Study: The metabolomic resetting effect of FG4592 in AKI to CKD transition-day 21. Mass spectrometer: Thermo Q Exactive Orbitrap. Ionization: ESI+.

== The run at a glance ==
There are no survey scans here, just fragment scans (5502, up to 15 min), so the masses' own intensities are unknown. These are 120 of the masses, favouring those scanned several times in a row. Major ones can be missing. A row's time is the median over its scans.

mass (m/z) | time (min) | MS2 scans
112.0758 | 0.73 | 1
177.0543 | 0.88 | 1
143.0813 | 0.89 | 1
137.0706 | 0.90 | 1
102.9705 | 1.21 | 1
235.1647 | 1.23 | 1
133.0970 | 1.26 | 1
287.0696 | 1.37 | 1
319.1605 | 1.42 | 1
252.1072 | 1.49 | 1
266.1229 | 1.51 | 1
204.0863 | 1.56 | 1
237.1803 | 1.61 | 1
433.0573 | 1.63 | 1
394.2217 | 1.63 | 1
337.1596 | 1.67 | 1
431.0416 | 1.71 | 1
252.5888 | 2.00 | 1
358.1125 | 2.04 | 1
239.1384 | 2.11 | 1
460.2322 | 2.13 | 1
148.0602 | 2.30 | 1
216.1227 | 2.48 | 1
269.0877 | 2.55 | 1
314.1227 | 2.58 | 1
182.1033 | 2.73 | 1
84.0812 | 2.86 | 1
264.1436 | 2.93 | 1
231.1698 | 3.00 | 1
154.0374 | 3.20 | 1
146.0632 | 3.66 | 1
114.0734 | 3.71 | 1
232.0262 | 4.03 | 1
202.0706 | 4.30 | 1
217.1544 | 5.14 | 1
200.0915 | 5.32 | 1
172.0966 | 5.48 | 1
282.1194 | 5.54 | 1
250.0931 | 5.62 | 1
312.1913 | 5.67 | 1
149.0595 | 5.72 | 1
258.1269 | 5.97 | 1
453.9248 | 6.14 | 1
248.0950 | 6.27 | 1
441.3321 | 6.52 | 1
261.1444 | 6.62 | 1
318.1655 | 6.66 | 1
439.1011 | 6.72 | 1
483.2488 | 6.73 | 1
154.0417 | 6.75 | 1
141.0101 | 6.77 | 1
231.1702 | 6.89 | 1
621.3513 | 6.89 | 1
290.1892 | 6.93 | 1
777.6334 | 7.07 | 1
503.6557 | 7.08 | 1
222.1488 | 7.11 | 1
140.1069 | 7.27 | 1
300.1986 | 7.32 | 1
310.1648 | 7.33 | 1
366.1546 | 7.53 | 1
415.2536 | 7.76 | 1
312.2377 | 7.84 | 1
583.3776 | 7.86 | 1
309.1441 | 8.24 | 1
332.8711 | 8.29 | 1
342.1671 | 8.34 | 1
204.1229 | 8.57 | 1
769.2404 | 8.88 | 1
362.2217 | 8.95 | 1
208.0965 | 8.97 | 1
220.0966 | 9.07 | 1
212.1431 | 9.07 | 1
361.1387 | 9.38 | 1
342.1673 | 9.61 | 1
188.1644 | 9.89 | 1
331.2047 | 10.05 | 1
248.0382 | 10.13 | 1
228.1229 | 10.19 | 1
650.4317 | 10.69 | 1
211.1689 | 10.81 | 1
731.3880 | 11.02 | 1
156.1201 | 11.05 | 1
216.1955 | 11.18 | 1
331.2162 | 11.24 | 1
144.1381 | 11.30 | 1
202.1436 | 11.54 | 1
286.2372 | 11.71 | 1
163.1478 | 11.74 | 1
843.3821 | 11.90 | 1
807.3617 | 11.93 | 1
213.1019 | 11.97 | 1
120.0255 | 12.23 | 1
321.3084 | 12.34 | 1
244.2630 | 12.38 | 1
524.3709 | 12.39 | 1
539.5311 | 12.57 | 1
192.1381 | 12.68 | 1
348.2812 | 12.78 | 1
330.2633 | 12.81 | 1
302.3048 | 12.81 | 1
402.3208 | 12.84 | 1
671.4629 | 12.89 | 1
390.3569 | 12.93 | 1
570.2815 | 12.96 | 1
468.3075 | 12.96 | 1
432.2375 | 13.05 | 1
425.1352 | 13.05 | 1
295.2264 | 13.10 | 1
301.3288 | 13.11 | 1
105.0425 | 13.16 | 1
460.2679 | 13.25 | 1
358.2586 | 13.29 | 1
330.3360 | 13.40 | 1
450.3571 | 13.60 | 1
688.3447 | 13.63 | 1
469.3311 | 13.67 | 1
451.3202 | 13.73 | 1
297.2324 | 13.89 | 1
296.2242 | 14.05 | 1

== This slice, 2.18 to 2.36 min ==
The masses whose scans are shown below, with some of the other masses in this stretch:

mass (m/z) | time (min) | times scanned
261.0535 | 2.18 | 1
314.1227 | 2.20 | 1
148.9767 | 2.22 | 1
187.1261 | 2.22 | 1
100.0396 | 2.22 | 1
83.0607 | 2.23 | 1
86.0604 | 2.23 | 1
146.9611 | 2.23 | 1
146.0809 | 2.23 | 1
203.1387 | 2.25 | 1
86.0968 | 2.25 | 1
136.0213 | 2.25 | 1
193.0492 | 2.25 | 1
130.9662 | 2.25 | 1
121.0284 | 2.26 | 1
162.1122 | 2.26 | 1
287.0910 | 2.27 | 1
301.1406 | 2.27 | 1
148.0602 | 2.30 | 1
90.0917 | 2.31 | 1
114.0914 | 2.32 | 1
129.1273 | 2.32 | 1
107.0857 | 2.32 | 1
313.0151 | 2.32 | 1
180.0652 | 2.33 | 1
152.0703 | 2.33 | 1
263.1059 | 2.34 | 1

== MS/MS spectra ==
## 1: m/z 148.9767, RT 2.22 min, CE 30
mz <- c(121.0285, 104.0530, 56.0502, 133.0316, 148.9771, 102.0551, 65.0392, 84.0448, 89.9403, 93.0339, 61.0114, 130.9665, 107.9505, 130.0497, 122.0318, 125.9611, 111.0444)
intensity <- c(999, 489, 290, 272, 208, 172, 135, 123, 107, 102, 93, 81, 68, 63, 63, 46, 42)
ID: No annotation. The spectrum may be mixed.

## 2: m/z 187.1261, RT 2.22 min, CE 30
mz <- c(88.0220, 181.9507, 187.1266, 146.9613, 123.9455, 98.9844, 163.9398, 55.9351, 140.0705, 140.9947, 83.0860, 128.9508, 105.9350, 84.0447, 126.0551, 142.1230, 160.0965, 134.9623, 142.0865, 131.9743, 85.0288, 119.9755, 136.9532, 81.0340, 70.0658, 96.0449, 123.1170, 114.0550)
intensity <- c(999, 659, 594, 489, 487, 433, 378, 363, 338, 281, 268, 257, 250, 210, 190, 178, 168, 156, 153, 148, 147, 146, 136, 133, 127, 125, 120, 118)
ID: Ion formula probably C9H19N2S+. This spectrum alone may not be enough to confirm it. Much of the strong signal is not assigned to this ion. The spectrum may be mixed.

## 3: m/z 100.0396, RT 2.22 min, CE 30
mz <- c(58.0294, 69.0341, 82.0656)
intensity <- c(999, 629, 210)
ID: Ion formula probably C4H6NO2+. Estimated probability 0.63. The spectrum may be mixed.
Peak assignments:
- 58.0294 = C2H4NO+ (C2H2O lost)

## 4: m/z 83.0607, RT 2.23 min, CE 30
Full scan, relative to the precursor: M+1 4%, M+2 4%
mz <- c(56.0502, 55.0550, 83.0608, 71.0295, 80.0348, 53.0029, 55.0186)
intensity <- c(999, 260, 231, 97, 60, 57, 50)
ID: Ion C4H7N2+, likely [M+H]+ of C4H6N2; structure open. Estimated probability 0.95.
Peak assignments:
- 56.0502 = C3H6N+ (HCN lost)
- 83.0608 = precursor
Possible structures for C4H6N2 [M+H]+ (probability):
- Fomepizole, Cc1cn[nH]c1, p=0.48
- 4-methylimidazole, Cc1cnc[nH]1, p=0.06
- other, p=0.46

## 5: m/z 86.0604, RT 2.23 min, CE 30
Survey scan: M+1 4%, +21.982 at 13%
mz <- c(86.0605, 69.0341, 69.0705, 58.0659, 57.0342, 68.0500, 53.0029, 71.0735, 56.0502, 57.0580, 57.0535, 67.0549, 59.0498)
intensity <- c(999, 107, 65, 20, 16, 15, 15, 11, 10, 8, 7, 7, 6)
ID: Ion C4H8NO+, likely [M+H]+ of C4H7NO; structure open. Estimated probability 0.90.
Peak assignments:
- 56.0502 = C3H6N+ (CH2O lost)
- 57.0342 = C3H5O+ (CH3N lost)
- 58.0659 = C3H8N+ (CO lost)
- 59.0498 = C3H7O+ (HCN lost)
- 68.0500 = C4H6N+ (H2O lost)
- 69.0341 = C4H5O+ (NH3 lost)
- 86.0605 = precursor

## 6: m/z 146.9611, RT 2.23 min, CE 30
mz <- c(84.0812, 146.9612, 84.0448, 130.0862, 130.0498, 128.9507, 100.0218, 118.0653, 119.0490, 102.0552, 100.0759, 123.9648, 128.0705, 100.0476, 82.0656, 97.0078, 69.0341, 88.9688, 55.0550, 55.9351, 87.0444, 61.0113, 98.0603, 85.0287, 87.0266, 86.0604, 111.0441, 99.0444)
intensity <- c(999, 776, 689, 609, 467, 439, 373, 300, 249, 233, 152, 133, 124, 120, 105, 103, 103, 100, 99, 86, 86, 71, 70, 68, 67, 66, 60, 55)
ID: Precursor loses H2O to 128.9507. The spectrum may be mixed.

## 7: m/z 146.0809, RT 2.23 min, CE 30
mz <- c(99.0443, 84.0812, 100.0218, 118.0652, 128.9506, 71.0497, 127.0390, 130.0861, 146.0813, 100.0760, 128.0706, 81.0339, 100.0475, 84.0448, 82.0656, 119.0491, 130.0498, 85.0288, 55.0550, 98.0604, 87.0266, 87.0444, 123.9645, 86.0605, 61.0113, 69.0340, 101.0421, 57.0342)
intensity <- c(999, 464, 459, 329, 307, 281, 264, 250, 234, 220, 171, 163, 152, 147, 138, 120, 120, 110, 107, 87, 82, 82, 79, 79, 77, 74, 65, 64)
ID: The ion is C6H12NO3+. Estimated probability 0.98.
Peak assignments:
- 55.0550 = C4H7+ (C2H5NO3 lost)
- 57.0342 = C3H5O+ (C3H7NO2 lost)
- 69.0340 = C4H5O+ (C2H7NO2 lost)
- 71.0497 = C4H7O+ (C2H5NO2 lost)
- 81.0339 = C5H5O+
- 82.0656 = C5H8N+ (CH2O2 + H2O lost)
- 84.0448 = C4H6NO+ (C2H6O2 lost)
- 84.0812 = C5H10N+ (CH2O3 lost)
- 85.0288 = C4H5O2+ (C2H7NO lost)
- 86.0605 = C4H8NO+ (C2H4O2 lost)
- 87.0444 = C4H7O2+ (C2H5NO lost)
- 98.0604 = C5H8NO+ (CH4O2 lost)
- 99.0443 = C5H7O2+ (CH5NO lost)
- 100.0760 = C5H10NO+ (CH2O2 lost)
- 128.0706 = C6H10NO2+ (H2O lost)
- 130.0498 = C5H8NO3+ (CH4 lost)
- 146.0813 = precursor

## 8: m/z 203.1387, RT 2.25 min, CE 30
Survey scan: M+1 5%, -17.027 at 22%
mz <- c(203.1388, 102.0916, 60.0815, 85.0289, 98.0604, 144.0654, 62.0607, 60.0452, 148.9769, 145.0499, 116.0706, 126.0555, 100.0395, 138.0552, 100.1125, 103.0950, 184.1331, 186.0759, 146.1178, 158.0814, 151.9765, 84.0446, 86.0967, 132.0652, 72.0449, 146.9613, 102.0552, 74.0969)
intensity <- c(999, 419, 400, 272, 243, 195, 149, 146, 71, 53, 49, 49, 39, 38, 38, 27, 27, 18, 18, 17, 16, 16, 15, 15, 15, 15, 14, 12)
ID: The ion is C9H19N2O3+. Estimated probability 1.00.
Peak assignments:
- 60.0452 = C2H6NO+
- 60.0815 = C3H10N+
- 62.0607 = C2H8NO+
- 85.0289 = C4H5O2+
- 98.0604 = C5H8NO+
- 100.0395 = C4H6NO2+
- 100.1125 = C6H14N+
- 102.0916 = C5H12NO+
- 116.0706 = C5H10NO2+ (C4H9NO lost)
- 126.0555 = C6H8NO2+
- 144.0654 = C6H10NO3+ (C3H9N lost)
- 146.1178 = C7H16NO2+ (C2H3NO lost)
- 158.0814 = C7H12NO3+ (C2H7N lost)
- 203.1388 = precursor

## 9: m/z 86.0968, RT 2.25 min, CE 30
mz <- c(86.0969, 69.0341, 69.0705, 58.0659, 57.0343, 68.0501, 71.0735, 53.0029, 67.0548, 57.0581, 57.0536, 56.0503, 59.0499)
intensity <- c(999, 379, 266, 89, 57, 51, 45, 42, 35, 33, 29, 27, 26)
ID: Ion C5H12N+, likely [M+H]+ of C5H11N; structure open. The spectrum may be mixed.

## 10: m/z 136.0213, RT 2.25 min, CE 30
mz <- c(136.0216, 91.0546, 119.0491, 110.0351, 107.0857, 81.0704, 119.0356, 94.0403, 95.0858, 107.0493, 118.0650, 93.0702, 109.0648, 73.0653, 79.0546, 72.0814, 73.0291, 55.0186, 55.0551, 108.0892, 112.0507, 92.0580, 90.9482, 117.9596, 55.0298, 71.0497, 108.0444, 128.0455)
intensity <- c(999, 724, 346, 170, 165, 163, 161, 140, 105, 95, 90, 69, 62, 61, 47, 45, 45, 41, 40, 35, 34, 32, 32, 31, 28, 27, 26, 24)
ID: Ion formula probably C7H6NS+. This spectrum alone may not be enough to confirm it. The spectrum may be mixed.

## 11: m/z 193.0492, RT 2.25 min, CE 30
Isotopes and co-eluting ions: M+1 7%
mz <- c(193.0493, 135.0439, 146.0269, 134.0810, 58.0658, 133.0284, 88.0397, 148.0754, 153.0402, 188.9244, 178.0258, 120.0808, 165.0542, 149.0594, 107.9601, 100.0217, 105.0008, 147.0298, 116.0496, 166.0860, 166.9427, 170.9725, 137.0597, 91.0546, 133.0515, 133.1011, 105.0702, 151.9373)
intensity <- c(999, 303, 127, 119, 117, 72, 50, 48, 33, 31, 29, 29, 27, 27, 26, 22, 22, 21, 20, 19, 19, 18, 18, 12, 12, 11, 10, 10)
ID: Ion C10H9O4+, likely [M+H]+ of C10H8O4; structure open.

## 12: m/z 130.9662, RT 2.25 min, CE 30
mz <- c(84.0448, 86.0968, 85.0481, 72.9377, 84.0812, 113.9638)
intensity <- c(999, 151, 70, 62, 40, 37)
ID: Unassigned. The spectrum may be mixed.

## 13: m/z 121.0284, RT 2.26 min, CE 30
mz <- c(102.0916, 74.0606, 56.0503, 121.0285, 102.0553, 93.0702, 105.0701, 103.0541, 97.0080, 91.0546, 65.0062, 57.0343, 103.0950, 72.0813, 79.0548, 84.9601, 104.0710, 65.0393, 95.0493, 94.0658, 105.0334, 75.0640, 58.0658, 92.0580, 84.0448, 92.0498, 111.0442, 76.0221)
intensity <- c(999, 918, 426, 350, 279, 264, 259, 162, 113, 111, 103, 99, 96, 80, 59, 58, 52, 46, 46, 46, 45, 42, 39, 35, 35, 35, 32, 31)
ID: Ion formula probably C7H5O2+. This spectrum alone may not be enough to confirm it. Much of the strong signal is not assigned to this ion. The spectrum may be mixed.

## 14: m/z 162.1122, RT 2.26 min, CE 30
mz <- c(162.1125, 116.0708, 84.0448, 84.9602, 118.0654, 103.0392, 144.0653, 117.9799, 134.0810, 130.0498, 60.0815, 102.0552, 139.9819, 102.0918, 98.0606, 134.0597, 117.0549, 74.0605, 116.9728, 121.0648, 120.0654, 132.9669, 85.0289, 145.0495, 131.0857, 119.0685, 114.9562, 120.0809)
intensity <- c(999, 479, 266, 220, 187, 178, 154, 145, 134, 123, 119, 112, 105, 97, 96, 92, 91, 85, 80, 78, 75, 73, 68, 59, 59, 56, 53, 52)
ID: The ion is C7H16NO3+. Estimated probability 0.95.
Peak assignments:
- 60.0815 = C3H10N+
- 74.0605 = C3H8NO+ (C4H8O2 lost)
- 84.0448 = C4H6NO+
- 85.0289 = C4H5O2+
- 98.0606 = C5H8NO+
- 102.0552 = C4H8NO2+ (C3H8O lost)
- 102.0918 = C5H12NO+ (C2H4O2 lost)
- 103.0392 = C4H7O3+ (C3H9N lost)
- 116.0708 = C5H10NO2+ (C2H6O lost)
- 117.0549 = C5H9O3+ (C2H7N lost)
- 120.0654 = C4H10NO3+ (C3H6 lost)
- 134.0810 = C5H12NO3+ (C2H4 lost)
- 162.1125 = precursor

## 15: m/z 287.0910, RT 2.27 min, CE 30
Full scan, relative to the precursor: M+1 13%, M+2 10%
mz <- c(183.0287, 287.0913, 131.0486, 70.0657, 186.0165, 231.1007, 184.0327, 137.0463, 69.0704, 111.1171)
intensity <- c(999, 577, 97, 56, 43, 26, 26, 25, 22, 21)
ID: Fragments with one fitting formula: 70.0657 C4H8N+. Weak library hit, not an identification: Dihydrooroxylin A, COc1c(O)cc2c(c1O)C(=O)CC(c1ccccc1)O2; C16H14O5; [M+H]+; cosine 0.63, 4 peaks.

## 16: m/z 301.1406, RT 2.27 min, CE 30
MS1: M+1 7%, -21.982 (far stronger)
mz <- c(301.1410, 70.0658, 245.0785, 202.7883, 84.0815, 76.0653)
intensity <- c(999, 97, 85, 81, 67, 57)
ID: Ion formula probably C14H17N6O2+. Estimated probability 0.54.
Peak assignments:
- 70.0658 = C4H8N+
- 84.0815 = C5H10N+
- 245.0785 = C10H9N6O2+ (C4H8 lost)
- 301.1410 = precursor

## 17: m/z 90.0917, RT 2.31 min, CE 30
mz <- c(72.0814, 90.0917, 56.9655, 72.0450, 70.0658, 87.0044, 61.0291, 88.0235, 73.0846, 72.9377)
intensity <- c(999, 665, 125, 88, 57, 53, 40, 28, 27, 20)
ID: Tentatively Dimethylethanolamine, CN(C)CCO (C4H11NO, [M+H]+). Estimated probability 0.57. Class: Organonitrogen compounds. The spectrum may be mixed.
Peak assignments:
- 72.0814 = C4H10N+ (H2O lost)
- 90.0917 = precursor
Possible structures for C4H11NO [M+H]+ (probability):
- Dimethylethanolamine, CN(C)CCO, p=0.57
- other, p=0.43

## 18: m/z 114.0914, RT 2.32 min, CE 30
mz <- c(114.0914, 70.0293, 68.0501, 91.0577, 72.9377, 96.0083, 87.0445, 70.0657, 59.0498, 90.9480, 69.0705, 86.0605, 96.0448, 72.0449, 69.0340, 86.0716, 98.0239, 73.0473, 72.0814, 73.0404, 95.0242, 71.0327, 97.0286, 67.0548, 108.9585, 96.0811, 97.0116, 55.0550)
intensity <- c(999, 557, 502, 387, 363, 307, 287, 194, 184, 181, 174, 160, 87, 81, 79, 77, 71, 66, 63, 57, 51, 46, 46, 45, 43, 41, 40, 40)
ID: Ion C6H12NO+, likely [M+H]+ of C6H11NO; structure open. Estimated probability 0.76. The spectrum may be mixed.
Peak assignments:
- 55.0550 = C4H7+ (C2H5NO lost)
- 59.0498 = C3H7O+ (C3H5N lost)
- 67.0548 = C5H7+ (CH5NO lost)
- 68.0501 = C4H6N+ (C2H6O lost)
- 69.0340 = C4H5O+ (C2H7N lost)
- 69.0705 = C5H9+ (CH3NO lost)
- 70.0293 = C3H4NO+ (C3H8 lost)
- 70.0657 = C4H8N+ (C2H4O lost)
- 72.0449 = C3H6NO+ (C3H6 lost)
- 72.0814 = C4H10N+ (C2H2O lost)
- 86.0605 = C4H8NO+ (C2H4 lost)
- 96.0811 = C6H10N+ (H2O lost)
- 114.0914 = precursor
Possible structures for C6H11NO [M+H]+ (probability):
- Caprolactam, OC1=NCCCCC1, p=0.36
- 2-hydroxyhexanenitrile, CCCCC(O)C#N, p=0.04
- other, p=0.60

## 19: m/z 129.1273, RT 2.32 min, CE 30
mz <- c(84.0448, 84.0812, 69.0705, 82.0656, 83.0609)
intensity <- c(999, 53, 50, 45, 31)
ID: The ion is C8H17O+. This ion alone may not settle the call. Much of the strong signal is not assigned to this ion. The spectrum may be mixed.

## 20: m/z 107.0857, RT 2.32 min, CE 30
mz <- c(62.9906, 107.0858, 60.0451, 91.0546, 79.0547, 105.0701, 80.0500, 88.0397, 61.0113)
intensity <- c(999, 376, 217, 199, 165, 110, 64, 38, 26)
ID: The ion is C8H11+. Much of the strong signal is not assigned to this ion. The spectrum may be mixed.

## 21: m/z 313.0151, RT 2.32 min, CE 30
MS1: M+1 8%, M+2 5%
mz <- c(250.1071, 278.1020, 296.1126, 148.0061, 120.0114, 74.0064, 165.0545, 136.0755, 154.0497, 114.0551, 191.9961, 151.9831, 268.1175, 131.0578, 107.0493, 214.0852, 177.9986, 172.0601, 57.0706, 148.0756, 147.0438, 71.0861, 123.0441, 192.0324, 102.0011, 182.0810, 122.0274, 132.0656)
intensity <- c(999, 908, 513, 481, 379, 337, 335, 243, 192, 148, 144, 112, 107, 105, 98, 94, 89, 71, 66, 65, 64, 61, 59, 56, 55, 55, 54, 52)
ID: Fragments with one fitting formula: 107.0493 C7H7O+, 71.0861 C5H11+, 57.0706 C4H9+.

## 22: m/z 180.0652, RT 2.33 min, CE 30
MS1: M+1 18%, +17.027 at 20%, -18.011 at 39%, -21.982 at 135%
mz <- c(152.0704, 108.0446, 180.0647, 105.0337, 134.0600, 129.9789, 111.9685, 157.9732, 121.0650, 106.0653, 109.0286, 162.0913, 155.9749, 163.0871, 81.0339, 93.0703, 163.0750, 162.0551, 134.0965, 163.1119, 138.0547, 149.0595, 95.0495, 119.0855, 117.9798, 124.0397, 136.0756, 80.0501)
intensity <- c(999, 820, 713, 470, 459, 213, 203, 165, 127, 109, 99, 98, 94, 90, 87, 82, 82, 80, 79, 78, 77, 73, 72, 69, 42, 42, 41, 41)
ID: Ion C9H10NO3+, likely [M+H]+ of C9H9NO3; structure open. Estimated probability 0.75.
Peak assignments:
- 80.0501 = C5H6N+
- 81.0339 = C5H5O+ (C4H5NO2 lost)
- 93.0703 = C7H9+ (C2HNO3 lost)
- 95.0495 = C6H7O+ (C3H3NO2 lost)
- 105.0337 = C7H5O+ (C2H5NO2 lost)
- 106.0653 = C7H8N+ (C2H2O3 lost)
- 108.0446 = C6H6NO+ (C3H4O2 lost)
- 109.0286 = C6H5O2+ (C3H5NO lost)
- 121.0650 = C8H9O+ (CHNO2 lost)
- 124.0397 = C6H6NO2+ (C3H4O lost)
- 134.0600 = C8H8NO+ (CH2O2 lost)
- 136.0756 = C8H10NO+ (CO2 lost)
- 138.0547 = C7H8NO2+ (C2H2O lost)
- 152.0704 = C8H10NO2+ (CO lost)
- 162.0551 = C9H8NO2+ (H2O lost)
- 180.0647 = precursor
Possible structures for C9H9NO3 [M+H]+ (probability):
- Hippuric acid, O=C(O)CNC(=O)c1ccccc1, p=0.11
- CC1C(=O)OCc2ccc(C=O)n21, p=0.10
- N-(3,4-dihydroxyphenyl)prop-2-enamide, C=CC(=O)Nc1ccc(O)c(O)c1, p=0.04
- other, p=0.75

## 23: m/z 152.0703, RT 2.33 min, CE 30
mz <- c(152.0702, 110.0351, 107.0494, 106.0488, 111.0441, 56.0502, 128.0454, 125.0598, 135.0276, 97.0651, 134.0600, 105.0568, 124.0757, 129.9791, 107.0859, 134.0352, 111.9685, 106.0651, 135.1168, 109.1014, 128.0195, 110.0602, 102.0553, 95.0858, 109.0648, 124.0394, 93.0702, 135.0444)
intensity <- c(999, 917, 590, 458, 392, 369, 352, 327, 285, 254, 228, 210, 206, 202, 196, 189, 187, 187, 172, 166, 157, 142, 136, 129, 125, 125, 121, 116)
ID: The ion is C8H10NO2+. The spectrum may be mixed.

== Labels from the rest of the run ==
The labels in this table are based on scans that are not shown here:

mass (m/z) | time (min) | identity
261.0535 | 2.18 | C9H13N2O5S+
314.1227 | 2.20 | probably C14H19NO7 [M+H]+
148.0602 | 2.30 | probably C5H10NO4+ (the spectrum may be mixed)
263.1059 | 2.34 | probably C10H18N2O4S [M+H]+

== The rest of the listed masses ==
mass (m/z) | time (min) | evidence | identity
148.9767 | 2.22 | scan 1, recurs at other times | no label (perhaps background, or a peak's tail)
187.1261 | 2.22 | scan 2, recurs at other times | tentatively C9H19N2S+ (the spectrum may be mixed) (perhaps background, or a peak's tail)
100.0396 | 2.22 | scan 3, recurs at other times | tentatively C4H6NO2+ (the spectrum may be mixed) (perhaps background, or a peak's tail)
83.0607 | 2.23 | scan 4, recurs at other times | probably C4H6N2 [M+H]+ (perhaps background, or a peak's tail)
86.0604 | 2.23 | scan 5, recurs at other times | probably C4H7NO [M+H]+ (perhaps background, or a peak's tail)
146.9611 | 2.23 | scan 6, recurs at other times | no label (perhaps background, or a peak's tail)
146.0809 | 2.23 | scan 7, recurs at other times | C6H12NO3+ (perhaps background, or a peak's tail)
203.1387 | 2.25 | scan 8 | C9H19N2O3+
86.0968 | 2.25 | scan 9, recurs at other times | probably C5H11N [M+H]+ (the spectrum may be mixed) (perhaps background, or a peak's tail)
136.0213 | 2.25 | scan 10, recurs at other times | tentatively C7H6NS+ (the spectrum may be mixed) (perhaps background, or a peak's tail)
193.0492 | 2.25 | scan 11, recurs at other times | probably C10H8O4 [M+H]+ (perhaps background, or a peak's tail)
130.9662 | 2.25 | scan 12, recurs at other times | no label (perhaps background, or a peak's tail)
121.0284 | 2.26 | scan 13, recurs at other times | tentatively C7H5O2+ (the spectrum may be mixed) (perhaps background, or a peak's tail)
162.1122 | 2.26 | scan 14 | C7H16NO3+
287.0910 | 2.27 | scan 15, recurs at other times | no label (perhaps background, or a peak's tail)
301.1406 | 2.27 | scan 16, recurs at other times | tentatively C14H17N6O2+ (perhaps background, or a peak's tail)
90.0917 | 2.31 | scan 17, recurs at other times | tentatively Dimethylethanolamine, C4H11NO [M+H]+ (the spectrum may be mixed) (perhaps background, or a peak's tail)
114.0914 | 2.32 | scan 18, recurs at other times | probably C6H11NO [M+H]+ (the spectrum may be mixed) (perhaps background, or a peak's tail)
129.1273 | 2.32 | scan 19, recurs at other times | probably C8H17O+ (the spectrum may be mixed) (perhaps background, or a peak's tail)
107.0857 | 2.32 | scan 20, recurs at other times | probably C8H11+ (the spectrum may be mixed) (perhaps background, or a peak's tail)
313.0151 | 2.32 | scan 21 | no label
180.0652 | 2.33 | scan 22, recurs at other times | probably C9H9NO3 [M+H]+ (perhaps background, or a peak's tail)
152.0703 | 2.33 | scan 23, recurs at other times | probably C8H10NO2+ (the spectrum may be mixed) (perhaps background, or a peak's tail)